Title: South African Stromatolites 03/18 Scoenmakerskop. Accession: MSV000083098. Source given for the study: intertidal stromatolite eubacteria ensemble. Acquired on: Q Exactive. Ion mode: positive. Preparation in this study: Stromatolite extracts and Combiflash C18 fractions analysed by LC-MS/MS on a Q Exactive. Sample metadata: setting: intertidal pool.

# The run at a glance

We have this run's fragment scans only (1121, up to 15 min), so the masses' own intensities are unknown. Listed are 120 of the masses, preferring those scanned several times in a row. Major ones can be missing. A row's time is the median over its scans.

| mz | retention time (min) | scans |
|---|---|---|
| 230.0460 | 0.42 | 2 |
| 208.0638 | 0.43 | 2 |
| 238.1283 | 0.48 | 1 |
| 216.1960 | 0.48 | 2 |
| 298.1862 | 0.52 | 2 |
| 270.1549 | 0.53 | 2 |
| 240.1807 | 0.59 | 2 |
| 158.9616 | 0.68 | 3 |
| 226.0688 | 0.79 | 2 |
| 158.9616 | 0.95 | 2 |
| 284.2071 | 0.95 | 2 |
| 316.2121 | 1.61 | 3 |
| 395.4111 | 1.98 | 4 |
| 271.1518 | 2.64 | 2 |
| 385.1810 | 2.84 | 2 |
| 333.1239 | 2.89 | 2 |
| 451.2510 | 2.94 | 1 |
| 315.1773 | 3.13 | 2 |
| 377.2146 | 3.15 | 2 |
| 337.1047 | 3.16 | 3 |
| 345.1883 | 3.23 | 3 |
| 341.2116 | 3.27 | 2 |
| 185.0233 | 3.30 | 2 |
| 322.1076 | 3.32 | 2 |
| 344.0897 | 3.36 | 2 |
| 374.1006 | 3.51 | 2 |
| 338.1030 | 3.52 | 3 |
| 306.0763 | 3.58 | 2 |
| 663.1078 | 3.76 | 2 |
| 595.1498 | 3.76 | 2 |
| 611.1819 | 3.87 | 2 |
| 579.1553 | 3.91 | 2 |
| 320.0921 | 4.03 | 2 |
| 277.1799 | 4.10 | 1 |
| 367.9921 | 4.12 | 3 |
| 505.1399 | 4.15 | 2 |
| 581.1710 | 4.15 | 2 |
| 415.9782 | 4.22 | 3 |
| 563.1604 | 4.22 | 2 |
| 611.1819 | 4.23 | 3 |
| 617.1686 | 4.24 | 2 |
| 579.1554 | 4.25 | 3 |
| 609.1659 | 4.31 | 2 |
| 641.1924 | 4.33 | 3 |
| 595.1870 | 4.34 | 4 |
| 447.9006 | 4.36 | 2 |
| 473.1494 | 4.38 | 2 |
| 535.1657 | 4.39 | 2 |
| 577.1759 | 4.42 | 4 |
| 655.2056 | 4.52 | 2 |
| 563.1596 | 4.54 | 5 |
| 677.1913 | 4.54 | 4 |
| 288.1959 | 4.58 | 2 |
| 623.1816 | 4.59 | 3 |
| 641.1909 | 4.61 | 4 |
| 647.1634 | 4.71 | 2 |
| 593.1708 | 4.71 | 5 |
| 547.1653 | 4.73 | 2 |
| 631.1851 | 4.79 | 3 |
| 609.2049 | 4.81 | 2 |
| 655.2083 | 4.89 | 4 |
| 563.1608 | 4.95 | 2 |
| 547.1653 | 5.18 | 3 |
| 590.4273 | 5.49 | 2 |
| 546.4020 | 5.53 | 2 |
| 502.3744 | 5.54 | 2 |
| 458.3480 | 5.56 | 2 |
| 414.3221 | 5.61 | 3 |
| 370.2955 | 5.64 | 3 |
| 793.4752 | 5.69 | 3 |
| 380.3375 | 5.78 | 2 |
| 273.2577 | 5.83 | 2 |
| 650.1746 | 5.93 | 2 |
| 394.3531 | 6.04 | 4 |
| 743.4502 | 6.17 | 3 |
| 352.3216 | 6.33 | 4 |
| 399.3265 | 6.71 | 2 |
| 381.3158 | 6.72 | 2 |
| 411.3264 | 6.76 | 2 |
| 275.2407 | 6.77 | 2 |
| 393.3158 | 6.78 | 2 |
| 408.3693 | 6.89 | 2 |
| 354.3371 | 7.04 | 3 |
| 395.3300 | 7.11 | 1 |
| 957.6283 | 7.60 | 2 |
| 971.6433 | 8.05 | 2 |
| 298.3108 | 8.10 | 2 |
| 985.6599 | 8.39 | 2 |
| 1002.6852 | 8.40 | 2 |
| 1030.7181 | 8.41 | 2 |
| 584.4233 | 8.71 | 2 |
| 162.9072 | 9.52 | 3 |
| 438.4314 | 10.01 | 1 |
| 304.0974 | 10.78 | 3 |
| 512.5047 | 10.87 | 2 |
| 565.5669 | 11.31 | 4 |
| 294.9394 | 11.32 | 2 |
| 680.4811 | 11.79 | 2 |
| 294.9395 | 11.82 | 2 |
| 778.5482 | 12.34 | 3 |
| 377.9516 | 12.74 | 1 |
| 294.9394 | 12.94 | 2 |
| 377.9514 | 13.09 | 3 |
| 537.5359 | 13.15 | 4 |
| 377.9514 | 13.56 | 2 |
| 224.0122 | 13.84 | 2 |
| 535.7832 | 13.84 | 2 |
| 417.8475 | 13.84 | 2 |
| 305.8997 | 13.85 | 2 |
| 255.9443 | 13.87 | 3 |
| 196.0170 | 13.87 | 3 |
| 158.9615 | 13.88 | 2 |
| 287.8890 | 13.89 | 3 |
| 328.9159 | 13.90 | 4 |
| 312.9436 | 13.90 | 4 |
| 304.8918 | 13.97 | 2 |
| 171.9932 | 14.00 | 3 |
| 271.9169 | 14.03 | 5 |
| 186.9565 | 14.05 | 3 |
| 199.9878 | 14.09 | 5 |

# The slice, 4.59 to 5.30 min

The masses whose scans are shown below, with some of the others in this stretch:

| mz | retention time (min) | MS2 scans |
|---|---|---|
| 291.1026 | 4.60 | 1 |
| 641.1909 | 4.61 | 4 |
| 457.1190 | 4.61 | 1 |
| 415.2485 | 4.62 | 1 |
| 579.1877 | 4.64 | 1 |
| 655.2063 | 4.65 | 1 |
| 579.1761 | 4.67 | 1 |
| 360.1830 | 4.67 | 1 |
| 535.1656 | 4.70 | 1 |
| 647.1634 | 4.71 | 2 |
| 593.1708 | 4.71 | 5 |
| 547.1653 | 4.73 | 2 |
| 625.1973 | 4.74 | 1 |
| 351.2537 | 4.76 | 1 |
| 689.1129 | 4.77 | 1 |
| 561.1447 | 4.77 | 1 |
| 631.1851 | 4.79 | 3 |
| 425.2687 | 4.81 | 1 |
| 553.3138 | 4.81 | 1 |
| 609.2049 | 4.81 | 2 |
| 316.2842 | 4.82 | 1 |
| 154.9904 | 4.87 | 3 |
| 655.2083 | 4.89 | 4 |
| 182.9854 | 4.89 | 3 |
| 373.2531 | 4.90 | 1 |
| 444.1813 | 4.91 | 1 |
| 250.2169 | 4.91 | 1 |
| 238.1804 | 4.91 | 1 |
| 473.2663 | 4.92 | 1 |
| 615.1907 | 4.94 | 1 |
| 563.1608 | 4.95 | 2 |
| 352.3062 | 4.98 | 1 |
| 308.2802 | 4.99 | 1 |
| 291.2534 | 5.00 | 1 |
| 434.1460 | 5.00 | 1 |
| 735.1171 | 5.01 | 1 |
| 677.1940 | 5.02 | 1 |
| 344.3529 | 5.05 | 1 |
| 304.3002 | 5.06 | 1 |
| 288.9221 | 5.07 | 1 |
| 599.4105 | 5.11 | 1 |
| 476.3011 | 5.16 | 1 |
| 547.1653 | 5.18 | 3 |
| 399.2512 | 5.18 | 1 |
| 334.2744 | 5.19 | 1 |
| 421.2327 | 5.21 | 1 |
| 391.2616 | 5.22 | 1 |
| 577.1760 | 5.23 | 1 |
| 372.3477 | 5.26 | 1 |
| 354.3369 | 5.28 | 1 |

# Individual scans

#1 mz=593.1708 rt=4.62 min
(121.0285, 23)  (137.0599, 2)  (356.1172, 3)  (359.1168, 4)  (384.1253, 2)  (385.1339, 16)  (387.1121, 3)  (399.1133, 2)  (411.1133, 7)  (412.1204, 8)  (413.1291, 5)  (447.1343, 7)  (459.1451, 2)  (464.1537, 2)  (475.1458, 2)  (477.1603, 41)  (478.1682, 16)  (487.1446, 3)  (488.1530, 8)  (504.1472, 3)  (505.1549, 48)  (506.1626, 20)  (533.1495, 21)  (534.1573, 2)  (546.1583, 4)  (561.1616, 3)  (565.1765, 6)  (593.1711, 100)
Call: Ion formula probably C37H25N2O6+. This scan alone may not settle the call. Confidence 0.76.
Assigned peaks: 121.0285 C7H5O2+; 137.0599 C8H9O2+; 385.1339 C27H17N2O+; 387.1121 C26H15N2O2+; 399.1133 C27H15N2O2+ loss of C10H10O4; 411.1133 C28H15N2O2+ loss of C9H10O4; 412.1204 C28H16N2O2+•; 413.1291 C28H17N2O2+ loss of C9H8O4; 447.1343 C28H19N2O4+ loss of C9H6O2; 475.1458 C33H19N2O2+ loss of C4H6O4; 477.1603 C33H21N2O2+ loss of C4H4O4; 478.1682 C33H22N2O2+•; 487.1446 C34H19N2O2+ loss of C3H6O4; 488.1530 C34H20N2O2+•; 505.1549 C34H21N2O3+ loss of C3H4O3; 506.1626 C34H22N2O3+•; 533.1495 C35H21N2O4+ loss of C2H4O2; 565.1765 C36H25N2O5+ loss of CO; 593.1711 C37H25N2O6+ precursor

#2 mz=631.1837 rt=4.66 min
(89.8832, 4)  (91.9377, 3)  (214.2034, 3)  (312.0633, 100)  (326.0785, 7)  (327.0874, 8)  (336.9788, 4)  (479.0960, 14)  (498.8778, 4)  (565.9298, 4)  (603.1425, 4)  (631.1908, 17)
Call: Tentatively COC(c1ccc(O)cc1)C1(OC)C(=O)C(=C2C(=O)C(=Cc3ccc(O)cc3)c3[nH]c4ccccc4c32)c2c1[nH]c1ccccc21 (C38H28N2O6, [M+Na]+). Another ion of the same compound would help confirm this. Confidence 0.56.
Assigned peaks: 312.0633 C18H11NNaO3+; 326.0785 C19H13NNaO3+; 327.0874 C18H15O6+; 631.1908 C38H28N2NaO6+ precursor

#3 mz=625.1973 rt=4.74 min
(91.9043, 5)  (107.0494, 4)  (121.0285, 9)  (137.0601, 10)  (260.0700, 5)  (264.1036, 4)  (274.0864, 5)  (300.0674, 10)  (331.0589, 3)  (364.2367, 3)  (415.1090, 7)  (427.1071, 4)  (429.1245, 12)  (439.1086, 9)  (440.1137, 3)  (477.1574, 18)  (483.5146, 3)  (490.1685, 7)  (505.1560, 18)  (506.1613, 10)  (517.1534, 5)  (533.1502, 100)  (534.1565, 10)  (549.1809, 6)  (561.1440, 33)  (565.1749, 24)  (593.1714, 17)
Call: C38H29N2O7+; most likely C38H28N2O7 as [M+H]+. No structure assigned. Confidence 0.94.
Assigned peaks: 107.0494 C7H7O+; 121.0285 C7H5O2+; 137.0601 C8H9O2+; 260.0700 C17H10NO2+; 274.0864 C18H12NO2+; 415.1090 C27H15N2O3+; 429.1245 C28H17N2O3+ loss of C10H12O4; 439.1086 C29H15N2O3+ loss of C9H14O4; 477.1574 C30H23NO5+•; 505.1560 C34H21N2O3+ loss of C4H8O4; 506.1613 C31H24NO6+ loss of C7H5NO; 517.1534 C35H21N2O3+ loss of C3H8O4; 533.1502 C35H21N2O4+ loss of C3H8O3; 549.1809 C36H25N2O4+ loss of C2H4O3; 561.1440 C36H21N2O5+; 565.1749 C36H25N2O5+ loss of C2H4O2; 593.1714 C37H25N2O6+ loss of CH4O

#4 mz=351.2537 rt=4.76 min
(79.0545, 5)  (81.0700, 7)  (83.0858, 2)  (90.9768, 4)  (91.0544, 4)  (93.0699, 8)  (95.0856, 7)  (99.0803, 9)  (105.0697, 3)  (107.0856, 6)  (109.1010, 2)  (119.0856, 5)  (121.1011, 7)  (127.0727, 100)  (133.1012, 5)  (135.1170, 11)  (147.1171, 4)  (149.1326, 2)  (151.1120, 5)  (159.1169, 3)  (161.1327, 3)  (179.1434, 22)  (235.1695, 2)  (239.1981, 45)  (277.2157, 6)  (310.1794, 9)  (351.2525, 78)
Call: Ion formula C21H35O4+; adduct and structure open.

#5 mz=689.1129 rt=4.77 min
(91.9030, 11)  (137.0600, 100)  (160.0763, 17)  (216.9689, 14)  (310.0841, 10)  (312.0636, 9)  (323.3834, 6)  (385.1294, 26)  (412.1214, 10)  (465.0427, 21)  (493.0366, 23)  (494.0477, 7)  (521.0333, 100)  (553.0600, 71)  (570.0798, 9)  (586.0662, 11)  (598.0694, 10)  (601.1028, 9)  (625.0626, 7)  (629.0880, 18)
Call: Low-mass fragments fit 137.0600 C8H9O2+. Ranked ion formulas (unconfirmed): C21H31N4O18P2+ 0.19.

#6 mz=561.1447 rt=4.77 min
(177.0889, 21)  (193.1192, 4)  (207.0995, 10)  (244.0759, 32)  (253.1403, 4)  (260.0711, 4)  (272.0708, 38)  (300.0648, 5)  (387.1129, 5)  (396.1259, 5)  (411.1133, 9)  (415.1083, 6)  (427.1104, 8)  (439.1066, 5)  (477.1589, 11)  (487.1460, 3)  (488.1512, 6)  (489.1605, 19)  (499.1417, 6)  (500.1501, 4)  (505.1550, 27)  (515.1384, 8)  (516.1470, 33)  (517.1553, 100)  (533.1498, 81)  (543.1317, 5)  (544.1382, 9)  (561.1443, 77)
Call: The ion is best explained as C26H19F2N8O5+.
Assigned peaks: 489.1605 C24H19F2N8O2+ loss of C2O3; 500.1501 C25H19FN7O4+ loss of CFNO; 505.1550 C24H19F2N8O3+ loss of C2O2; 515.1384 C25H17F2N8O3+ loss of CH2O2; 516.1470 C25H18F2N8O3+•; 517.1553 C25H19F2N8O3+ loss of CO2; 533.1498 C25H19F2N8O4+ loss of CO; 561.1443 C26H19F2N8O5+ precursor

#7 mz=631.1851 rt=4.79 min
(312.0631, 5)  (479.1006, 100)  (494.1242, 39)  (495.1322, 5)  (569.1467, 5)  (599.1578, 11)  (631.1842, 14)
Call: C38H28N2NaO6+; most likely C38H28N2O6 as [M+Na]+. No structure assigned. Another ion of the same compound would help confirm this. Confidence 0.87.
Assigned peaks: 312.0631 C18H11NNaO3+; 479.1006 C29H16N2NaO4+ loss of C9H12O2; 494.1242 C30H19N2NaO4+•; 495.1322 C30H20N2NaO4+ loss of C8H8O2; 569.1467 C36H22N2NaO4+ loss of C2H6O2; 599.1578 C37H24N2NaO5+ loss of CH4O; 631.1842 C38H28N2NaO6+ precursor

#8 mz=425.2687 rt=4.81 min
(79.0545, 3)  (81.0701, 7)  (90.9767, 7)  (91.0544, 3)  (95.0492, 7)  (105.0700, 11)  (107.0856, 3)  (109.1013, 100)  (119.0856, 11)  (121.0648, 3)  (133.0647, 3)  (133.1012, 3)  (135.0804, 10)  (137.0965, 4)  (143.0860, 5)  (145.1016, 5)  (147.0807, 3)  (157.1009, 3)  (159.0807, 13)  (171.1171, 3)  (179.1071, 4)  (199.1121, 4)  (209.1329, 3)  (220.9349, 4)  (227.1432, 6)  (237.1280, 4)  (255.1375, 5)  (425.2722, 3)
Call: Tentatively Apo-10a(2)-fucoxanthinal, CC(C=CC=O)=CC=CC=C(C)C=CC=C(C)C(=O)CC12OC1(C)CC(O)CC2(C)C or a related isomer (C27H36O4, [M+H]+). Confidence 0.51. Class: Prenol lipids.
Assigned peaks: 81.0701 C6H9+; 95.0492 C6H7O+; 105.0700 C8H9+; 109.1013 C8H13+; 119.0856 C9H11+; 135.0804 C9H11O+; 143.0860 C11H11+; 145.1016 C11H13+; 159.0807 C11H11O+; 179.1071 C11H15O2+; 227.1432 C16H19O+ loss of C11H18O3; 237.1280 C17H17O+ loss of C10H20O3; 255.1375 C17H19O2+ loss of C10H18O2; 425.2722 C27H37O4+ precursor
Candidates for C27H36O4 [M+H]+, with the chance of each: Apo-10a(2)-fucoxanthinal, CC(C=CC=O)=CC=CC=C(C)C=CC=C(C)C(=O)CC12OC1(C)CC(O)CC2(C)C, p=0.40; CC(C=CC=O)=CC=CC=C(C)C=CC=C(C)C(=O)CC(=O)C1(C)CC(O)CC1(C)C (in silico), p=0.05; something else, p=0.55

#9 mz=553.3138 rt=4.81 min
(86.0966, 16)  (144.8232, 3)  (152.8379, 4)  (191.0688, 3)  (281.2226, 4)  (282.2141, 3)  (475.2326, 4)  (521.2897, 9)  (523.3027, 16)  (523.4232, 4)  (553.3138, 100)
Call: Neutral losses: CH2O to 523.3027. Low-mass fragments fit 86.0966 C5H12N+.

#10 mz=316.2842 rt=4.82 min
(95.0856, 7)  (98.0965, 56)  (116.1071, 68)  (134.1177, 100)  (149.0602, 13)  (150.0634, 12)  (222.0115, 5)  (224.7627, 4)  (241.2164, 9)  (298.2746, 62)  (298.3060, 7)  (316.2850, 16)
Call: Likely N,N-bis(2-hydroxypropyl)dodecanamide, CCCCCCCCCCCC(=O)N(CC(C)O)CC(C)O or a close isomer (C18H37NO3, [M+H]+). Confidence 0.76. Class: Fatty Acyls.
Assigned peaks: 95.0856 C7H11+; 98.0965 C6H12N+; 116.1071 C6H14NO+; 134.1177 C6H16NO2+ loss of C12H22O; 241.2164 C15H29O2+ loss of C3H9NO; 298.2746 C18H36NO2+ loss of H2O; 316.2850 C18H38NO3+ precursor

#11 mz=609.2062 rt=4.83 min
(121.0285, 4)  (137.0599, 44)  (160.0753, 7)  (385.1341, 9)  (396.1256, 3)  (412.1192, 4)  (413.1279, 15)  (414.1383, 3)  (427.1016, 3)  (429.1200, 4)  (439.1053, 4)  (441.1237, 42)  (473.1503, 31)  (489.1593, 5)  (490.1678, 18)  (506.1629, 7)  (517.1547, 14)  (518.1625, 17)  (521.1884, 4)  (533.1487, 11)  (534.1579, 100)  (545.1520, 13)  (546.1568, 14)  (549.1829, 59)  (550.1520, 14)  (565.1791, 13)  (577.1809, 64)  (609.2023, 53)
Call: Elutes with scan 2, and together they fit one molecule, C38H28N2O6, as [M+Na]+ there and [M+H]+ here. Tentatively COC(c1ccc(O)cc1)C1(OC)C(=O)C(=C2C(=O)C(=Cc3ccc(O)cc3)c3[nH]c4ccccc4c32)c2c1[nH]c1ccccc21 (C38H28N2O6, [M+H]+). Confidence 0.66. Class: Indoles and derivatives.
Assigned peaks: 121.0285 C7H5O2+; 137.0599 C8H9O2+; 160.0753 C10H10NO+; 385.1341 C27H17N2O+; 413.1279 C28H17N2O2+ loss of C10H12O4; 441.1237 C29H17N2O3+ loss of C9H12O3; 473.1503 C30H21N2O4+ loss of C8H8O2; 489.1593 C34H21N2O2+ loss of C4H8O4; 490.1678 C34H22N2O2+•; 517.1547 C35H21N2O3+ loss of C3H8O3; 518.1625 C35H22N2O3+•; 521.1884 C35H25N2O3+ loss of C3H4O3; 533.1487 C35H21N2O4+ loss of C3H8O2; 534.1579 C35H22N2O4+•; 545.1520 C36H21N2O4+; 546.1568 C36H22N2O4+•; 549.1829 C36H25N2O4+ loss of C2H4O2; 550.1520 C35H22N2O5+•; 609.2023 C38H29N2O6+ precursor
Candidates for C38H28N2O6 [M+H]+, with the chance of each: COC(c1ccc(O)cc1)C1(OC)C(=O)C(=C2C(=O)C(=Cc3ccc(O)cc3)c3[nH]c4ccccc4c32)c2c1[nH]c1ccccc21, p=0.66; something else, p=0.34

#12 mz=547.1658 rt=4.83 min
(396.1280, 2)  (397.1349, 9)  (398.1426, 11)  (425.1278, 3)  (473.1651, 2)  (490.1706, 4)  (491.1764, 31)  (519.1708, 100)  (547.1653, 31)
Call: Precursor ion composition C23H31O15+; no structure assigned.
Assigned peaks: 397.1349 C15H25O12+ loss of C8H6O3; 491.1764 C21H31O13+ loss of C2O2; 519.1708 C22H31O14+ loss of CO; 547.1653 C23H31O15+ precursor

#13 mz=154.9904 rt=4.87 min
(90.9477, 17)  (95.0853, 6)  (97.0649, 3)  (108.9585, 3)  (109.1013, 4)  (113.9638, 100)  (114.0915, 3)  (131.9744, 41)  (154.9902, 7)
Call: Reads as iron adduct ion (FeC4H7N2O+). Confidence 0.92.

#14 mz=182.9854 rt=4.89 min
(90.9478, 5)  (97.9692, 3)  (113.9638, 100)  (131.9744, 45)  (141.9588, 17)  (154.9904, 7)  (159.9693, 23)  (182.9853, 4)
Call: Likely inorganic or metal-containing ion. Confidence 0.80.

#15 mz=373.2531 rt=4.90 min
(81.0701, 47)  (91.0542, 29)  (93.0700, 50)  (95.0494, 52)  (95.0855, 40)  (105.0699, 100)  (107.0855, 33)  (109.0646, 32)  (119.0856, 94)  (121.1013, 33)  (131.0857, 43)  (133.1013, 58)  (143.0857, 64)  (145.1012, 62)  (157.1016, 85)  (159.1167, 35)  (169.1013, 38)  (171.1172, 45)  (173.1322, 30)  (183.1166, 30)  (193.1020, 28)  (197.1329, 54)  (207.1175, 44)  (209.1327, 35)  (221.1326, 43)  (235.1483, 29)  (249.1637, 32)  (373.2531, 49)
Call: Ion formula probably C27H33O+. Another ion of the same compound would help confirm this. Confidence 0.53.
Assigned peaks: 81.0701 C6H9+; 91.0542 C7H7+; 93.0700 C7H9+; 95.0494 C6H7O+; 95.0855 C7H11+; 105.0699 C8H9+; 107.0855 C8H11+; 109.0646 C7H9O+; 119.0856 C9H11+; 121.1013 C9H13+; 131.0857 C10H11+; 133.1013 C10H13+; 143.0857 C11H11+; 145.1012 C11H13+; 157.1016 C12H13+; 159.1167 C12H15+; 169.1013 C13H13+; 171.1172 C13H15+; 173.1322 C13H17+; 183.1166 C14H15+ loss of C13H18O; 193.1020 C15H13+ loss of C12H20O; 197.1329 C15H17+ loss of C12H16O; 207.1175 C16H15+ loss of C11H18O; 209.1327 C16H17+ loss of C11H16O; 221.1326 C17H17+ loss of C10H16O; 235.1483 C18H19+ loss of C9H14O; 249.1637 C19H21+ loss of C8H12O; 373.2531 C27H33O+ precursor

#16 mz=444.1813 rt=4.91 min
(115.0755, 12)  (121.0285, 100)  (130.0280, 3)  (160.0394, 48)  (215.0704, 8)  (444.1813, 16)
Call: Ranked ion formulas (unconfirmed): C27H26NO5+ 0.72. The first would be C27H25NO5 as [M+H]+. Under C27H26NO5+: assigned product ions: 215.0704 C13H11O3+, 160.0394 C9H6NO2+, 121.0285 C7H5O2+, 115.0755 C6H11O2+.

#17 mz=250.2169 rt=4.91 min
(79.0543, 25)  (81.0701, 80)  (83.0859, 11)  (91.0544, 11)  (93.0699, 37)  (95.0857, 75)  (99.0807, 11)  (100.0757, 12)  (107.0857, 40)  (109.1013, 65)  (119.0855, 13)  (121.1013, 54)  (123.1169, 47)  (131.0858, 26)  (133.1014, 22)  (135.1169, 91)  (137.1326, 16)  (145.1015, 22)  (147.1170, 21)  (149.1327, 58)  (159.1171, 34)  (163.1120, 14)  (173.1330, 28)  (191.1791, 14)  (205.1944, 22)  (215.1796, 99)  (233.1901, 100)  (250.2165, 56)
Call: Ion formula C16H28NO+; adduct and structure open. Confidence 0.99.
Assigned peaks: 79.0543 C6H7+ loss of C10H21NO; 81.0701 C6H9+ loss of C10H19NO; 83.0859 C6H11+ loss of C10H17NO; 91.0544 C7H7+ loss of C9H21NO; 93.0699 C7H9+ loss of C9H19NO; 95.0857 C7H11+ loss of C9H17NO; 99.0807 C6H11O+ loss of C10H17N; 100.0757 C5H10NO+ loss of C11H18; 107.0857 C8H11+ loss of C8H17NO; 109.1013 C8H13+ loss of C8H15NO; 119.0855 C9H11+ loss of C7H17NO; 121.1013 C9H13+ loss of C7H15NO; 123.1169 C9H15+ loss of C7H13NO; 131.0858 C10H11+; 133.1014 C10H13+ loss of C6H15NO; 135.1169 C10H15+ loss of C6H13NO; 137.1326 C10H17+ loss of C6H11NO; 147.1170 C11H15+ loss of C5H13NO; 149.1327 C11H17+ loss of C5H11NO; 163.1120 C11H15O+ loss of C5H13N; 173.1330 C13H17+; 191.1791 C14H23+ loss of C2H5NO; 205.1944 C15H25+ loss of CH3NO; 215.1796 C16H23+ loss of H2O + NH3; 233.1901 C16H25O+ loss of NH3; 250.2165 C16H28NO+ precursor

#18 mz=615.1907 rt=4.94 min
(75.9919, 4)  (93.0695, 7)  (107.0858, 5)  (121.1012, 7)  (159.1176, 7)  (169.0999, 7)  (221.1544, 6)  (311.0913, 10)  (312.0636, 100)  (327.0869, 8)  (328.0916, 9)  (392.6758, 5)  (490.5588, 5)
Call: Ranked ion formulas (unconfirmed): C25H36NaO16+ 0.57. The first would be C25H36O16 as [M+Na]+. Under C25H36NaO16+: fragment formulas: 327.0869 C18H15O6+, 311.0913 C18H15O5+, 221.1544 C14H21O2+, 159.1176 C12H15+, 121.1012 C9H13+, 107.0858 C8H11+, 93.0695 C7H9+.

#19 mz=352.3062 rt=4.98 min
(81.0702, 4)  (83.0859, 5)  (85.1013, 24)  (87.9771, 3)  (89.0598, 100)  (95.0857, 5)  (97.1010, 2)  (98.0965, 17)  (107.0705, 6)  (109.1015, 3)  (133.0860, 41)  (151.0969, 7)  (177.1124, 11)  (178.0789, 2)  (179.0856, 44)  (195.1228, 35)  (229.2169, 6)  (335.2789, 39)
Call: C18H42NO5+; most likely C18H38O5 as [M+NH4]+. No structure assigned. Confidence 0.96.
Assigned peaks: 81.0702 C6H9+; 83.0859 C6H11+; 85.1013 C6H13+; 95.0857 C7H11+; 107.0705 C4H11O3+; 151.0969 C6H15O4+; 195.1228 C8H19O5+ loss of C10H23N; 335.2789 C18H39O5+ loss of NH3
Candidates for C18H38O5 [M+NH4]+, with the chance of each: 2-[2-[2-(2-decoxyethoxy)ethoxy]ethoxy]ethanol, CCCCCCCCCCOCCOCCOCCOCCO, p=0.37; 2-[2-[2-[2-(8-methylnonoxy)ethoxy]ethoxy]ethoxy]ethanol, CC(C)CCCCCCCOCCOCCOCCOCCO, p=0.05; something else, p=0.58

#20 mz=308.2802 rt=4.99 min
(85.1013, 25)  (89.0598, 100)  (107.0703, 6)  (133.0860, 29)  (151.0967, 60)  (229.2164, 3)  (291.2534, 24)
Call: Tentatively 2-[2-(2-decoxyethoxy)ethoxy]ethanol, CCCCCCCCCCOCCOCCOCCO or a related isomer (C16H34O4, [M+NH4]+). Confidence 0.56.
Assigned peaks: 85.1013 C6H13+; 107.0703 C4H11O3+; 151.0967 C6H15O4+ loss of C10H23N; 291.2534 C16H35O4+ loss of NH3

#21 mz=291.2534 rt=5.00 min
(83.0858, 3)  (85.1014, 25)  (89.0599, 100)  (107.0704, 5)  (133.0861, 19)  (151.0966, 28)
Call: Appears at about the same time as scan 20, and together they fit one molecule, C16H34O4, as [M+NH4]+ there and [M+H]+ here. That would make the ion C16H35O4+.
Assigned peaks: 85.1014 C6H13+; 107.0704 C4H11O3+ loss of C12H24O; 151.0966 C6H15O4+ loss of C10H20

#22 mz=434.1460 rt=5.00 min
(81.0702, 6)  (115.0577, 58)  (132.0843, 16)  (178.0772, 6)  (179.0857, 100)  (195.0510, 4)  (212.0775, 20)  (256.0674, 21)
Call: Ranked ion formulas (unconfirmed): C22H28NO4S2+ 0.84. The first would be C22H27NO4S2 as [M+H]+. Under C22H28NO4S2+: peaks explained: 256.0674 C8H18NO4S2+, 212.0775 C7H18NO2S2+, 195.0510 C7H15O2S2+, 179.0857 C14H11+, 132.0843 C6H14NS+, 115.0577 C6H11S+, 81.0702 C6H9+.

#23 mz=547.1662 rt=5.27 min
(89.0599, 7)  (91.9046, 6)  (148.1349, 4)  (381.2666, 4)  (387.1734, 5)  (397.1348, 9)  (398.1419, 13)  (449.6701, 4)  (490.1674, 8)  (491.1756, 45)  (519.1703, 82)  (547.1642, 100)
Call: Formula only (level 4): C23H30O15, [M+H]+.
Assigned peaks: 89.0599 C4H9O2+; 397.1348 C15H25O12+ loss of C8H6O3; 491.1756 C21H31O13+ loss of C2O2; 519.1703 C22H31O14+ loss of CO; 547.1642 C23H31O15+ precursor

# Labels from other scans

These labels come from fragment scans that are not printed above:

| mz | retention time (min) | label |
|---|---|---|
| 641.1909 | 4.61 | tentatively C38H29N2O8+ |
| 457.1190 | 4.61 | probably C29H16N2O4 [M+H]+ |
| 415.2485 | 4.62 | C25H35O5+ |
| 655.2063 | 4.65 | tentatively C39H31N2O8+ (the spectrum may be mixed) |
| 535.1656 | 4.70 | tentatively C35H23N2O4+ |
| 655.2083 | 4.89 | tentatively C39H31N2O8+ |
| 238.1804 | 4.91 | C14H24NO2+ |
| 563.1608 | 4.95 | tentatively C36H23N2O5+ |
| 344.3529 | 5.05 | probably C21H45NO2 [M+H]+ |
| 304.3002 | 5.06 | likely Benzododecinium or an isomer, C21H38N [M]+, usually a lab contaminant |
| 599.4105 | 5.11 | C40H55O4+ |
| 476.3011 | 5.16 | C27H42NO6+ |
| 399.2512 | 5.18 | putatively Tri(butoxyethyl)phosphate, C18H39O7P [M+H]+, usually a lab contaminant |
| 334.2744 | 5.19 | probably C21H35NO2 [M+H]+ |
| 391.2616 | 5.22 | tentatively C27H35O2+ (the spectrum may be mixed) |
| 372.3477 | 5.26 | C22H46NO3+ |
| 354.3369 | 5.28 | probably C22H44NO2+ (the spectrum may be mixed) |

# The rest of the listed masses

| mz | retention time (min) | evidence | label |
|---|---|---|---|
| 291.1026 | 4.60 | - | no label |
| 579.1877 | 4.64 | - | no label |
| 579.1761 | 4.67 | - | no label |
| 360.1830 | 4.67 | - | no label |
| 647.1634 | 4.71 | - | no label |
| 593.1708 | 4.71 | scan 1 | tentatively C37H25N2O6+ |
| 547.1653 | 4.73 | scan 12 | C23H31O15+ |
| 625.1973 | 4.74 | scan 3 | probably C38H28N2O7 [M+H]+ |
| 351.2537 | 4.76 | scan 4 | probably C21H35O4+ |
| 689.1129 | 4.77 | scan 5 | no label |
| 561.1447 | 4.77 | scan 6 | C26H19F2N8O5+ |
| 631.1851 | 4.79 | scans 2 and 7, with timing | probably [M+Na]+ of the molecule that gives 609.2049 (C38H28N2O6) |
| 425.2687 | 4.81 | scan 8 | tentatively Apo-10a(2)-fucoxanthinal or an isomer, C27H36O4 [M+H]+ |
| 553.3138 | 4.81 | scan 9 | no label |
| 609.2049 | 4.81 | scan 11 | tentatively COC(c1ccc(O)cc1)C1(OC)C(=O)C(=C2C(=O)C(=Cc3ccc(O)cc3)c3[nH]c4ccccc4c32)c2c1[nH]c1ccccc21, C38H28N2O6 [M+H]+ |
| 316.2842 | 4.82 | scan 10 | likely N,N-bis(2-hydroxypropyl)dodecanamide or an isomer, C18H37NO3 [M+H]+, usually a lab contaminant |
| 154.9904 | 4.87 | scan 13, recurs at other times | probably an iron adduct ion (perhaps background, or a peak's tail) |
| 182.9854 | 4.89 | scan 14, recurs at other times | probably an inorganic or metal-containing ion (perhaps background, or a peak's tail) |
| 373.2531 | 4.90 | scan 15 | tentatively C27H33O+ |
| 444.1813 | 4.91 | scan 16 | no label |
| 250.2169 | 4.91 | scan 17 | C16H28NO+ |
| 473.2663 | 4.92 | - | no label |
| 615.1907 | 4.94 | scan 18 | no label |
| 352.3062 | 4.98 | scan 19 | probably C18H38O5 [M+NH4]+ |
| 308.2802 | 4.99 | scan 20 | tentatively 2-[2-(2-decoxyethoxy)ethoxy]ethanol or an isomer, C16H34O4 [M+NH4]+, usually a lab contaminant |
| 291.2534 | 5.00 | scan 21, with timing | probably [M+H]+ of the molecule that gives 308.2802 (tentatively 2-[2-(2-decoxyethoxy)ethoxy]ethanol or an isomer), usually a lab contaminant |
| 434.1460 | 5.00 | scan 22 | no label |
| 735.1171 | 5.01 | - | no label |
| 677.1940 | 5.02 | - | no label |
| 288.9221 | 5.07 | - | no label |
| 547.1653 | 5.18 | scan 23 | probably C23H30O15 [M+H]+ |
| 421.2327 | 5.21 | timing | probably [M+Na]+ of the molecule that gives 399.2512 (putatively Tri(butoxyethyl)phosphate), usually a lab contaminant |
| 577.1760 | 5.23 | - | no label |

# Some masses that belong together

- At 4.81 min, 2 masses probably come from one molecule, tentatively COC(c1ccc(O)cc1)C1(OC)C(=O)C(=C2C(=O)C(=Cc3ccc(O)cc3)c3[nH]c4ccccc4c32)c2c1[nH]c1ccccc21 (C38H28N2O6): 609.2049 [M+H]+ and 631.1851 [M+Na]+.
- At 4.99 min, 2 masses probably come from one molecule, tentatively 2-[2-(2-decoxyethoxy)ethoxy]ethanol or an isomer (C16H34O4), usually a lab contaminant: 308.2802 [M+NH4]+ and 291.2534 [M+H]+.
- At 5.18 min, 2 masses probably come from one molecule, putatively Tri(butoxyethyl)phosphate (C18H39O7P), usually a lab contaminant: 399.2512 [M+H]+ and 421.2327 [M+Na]+.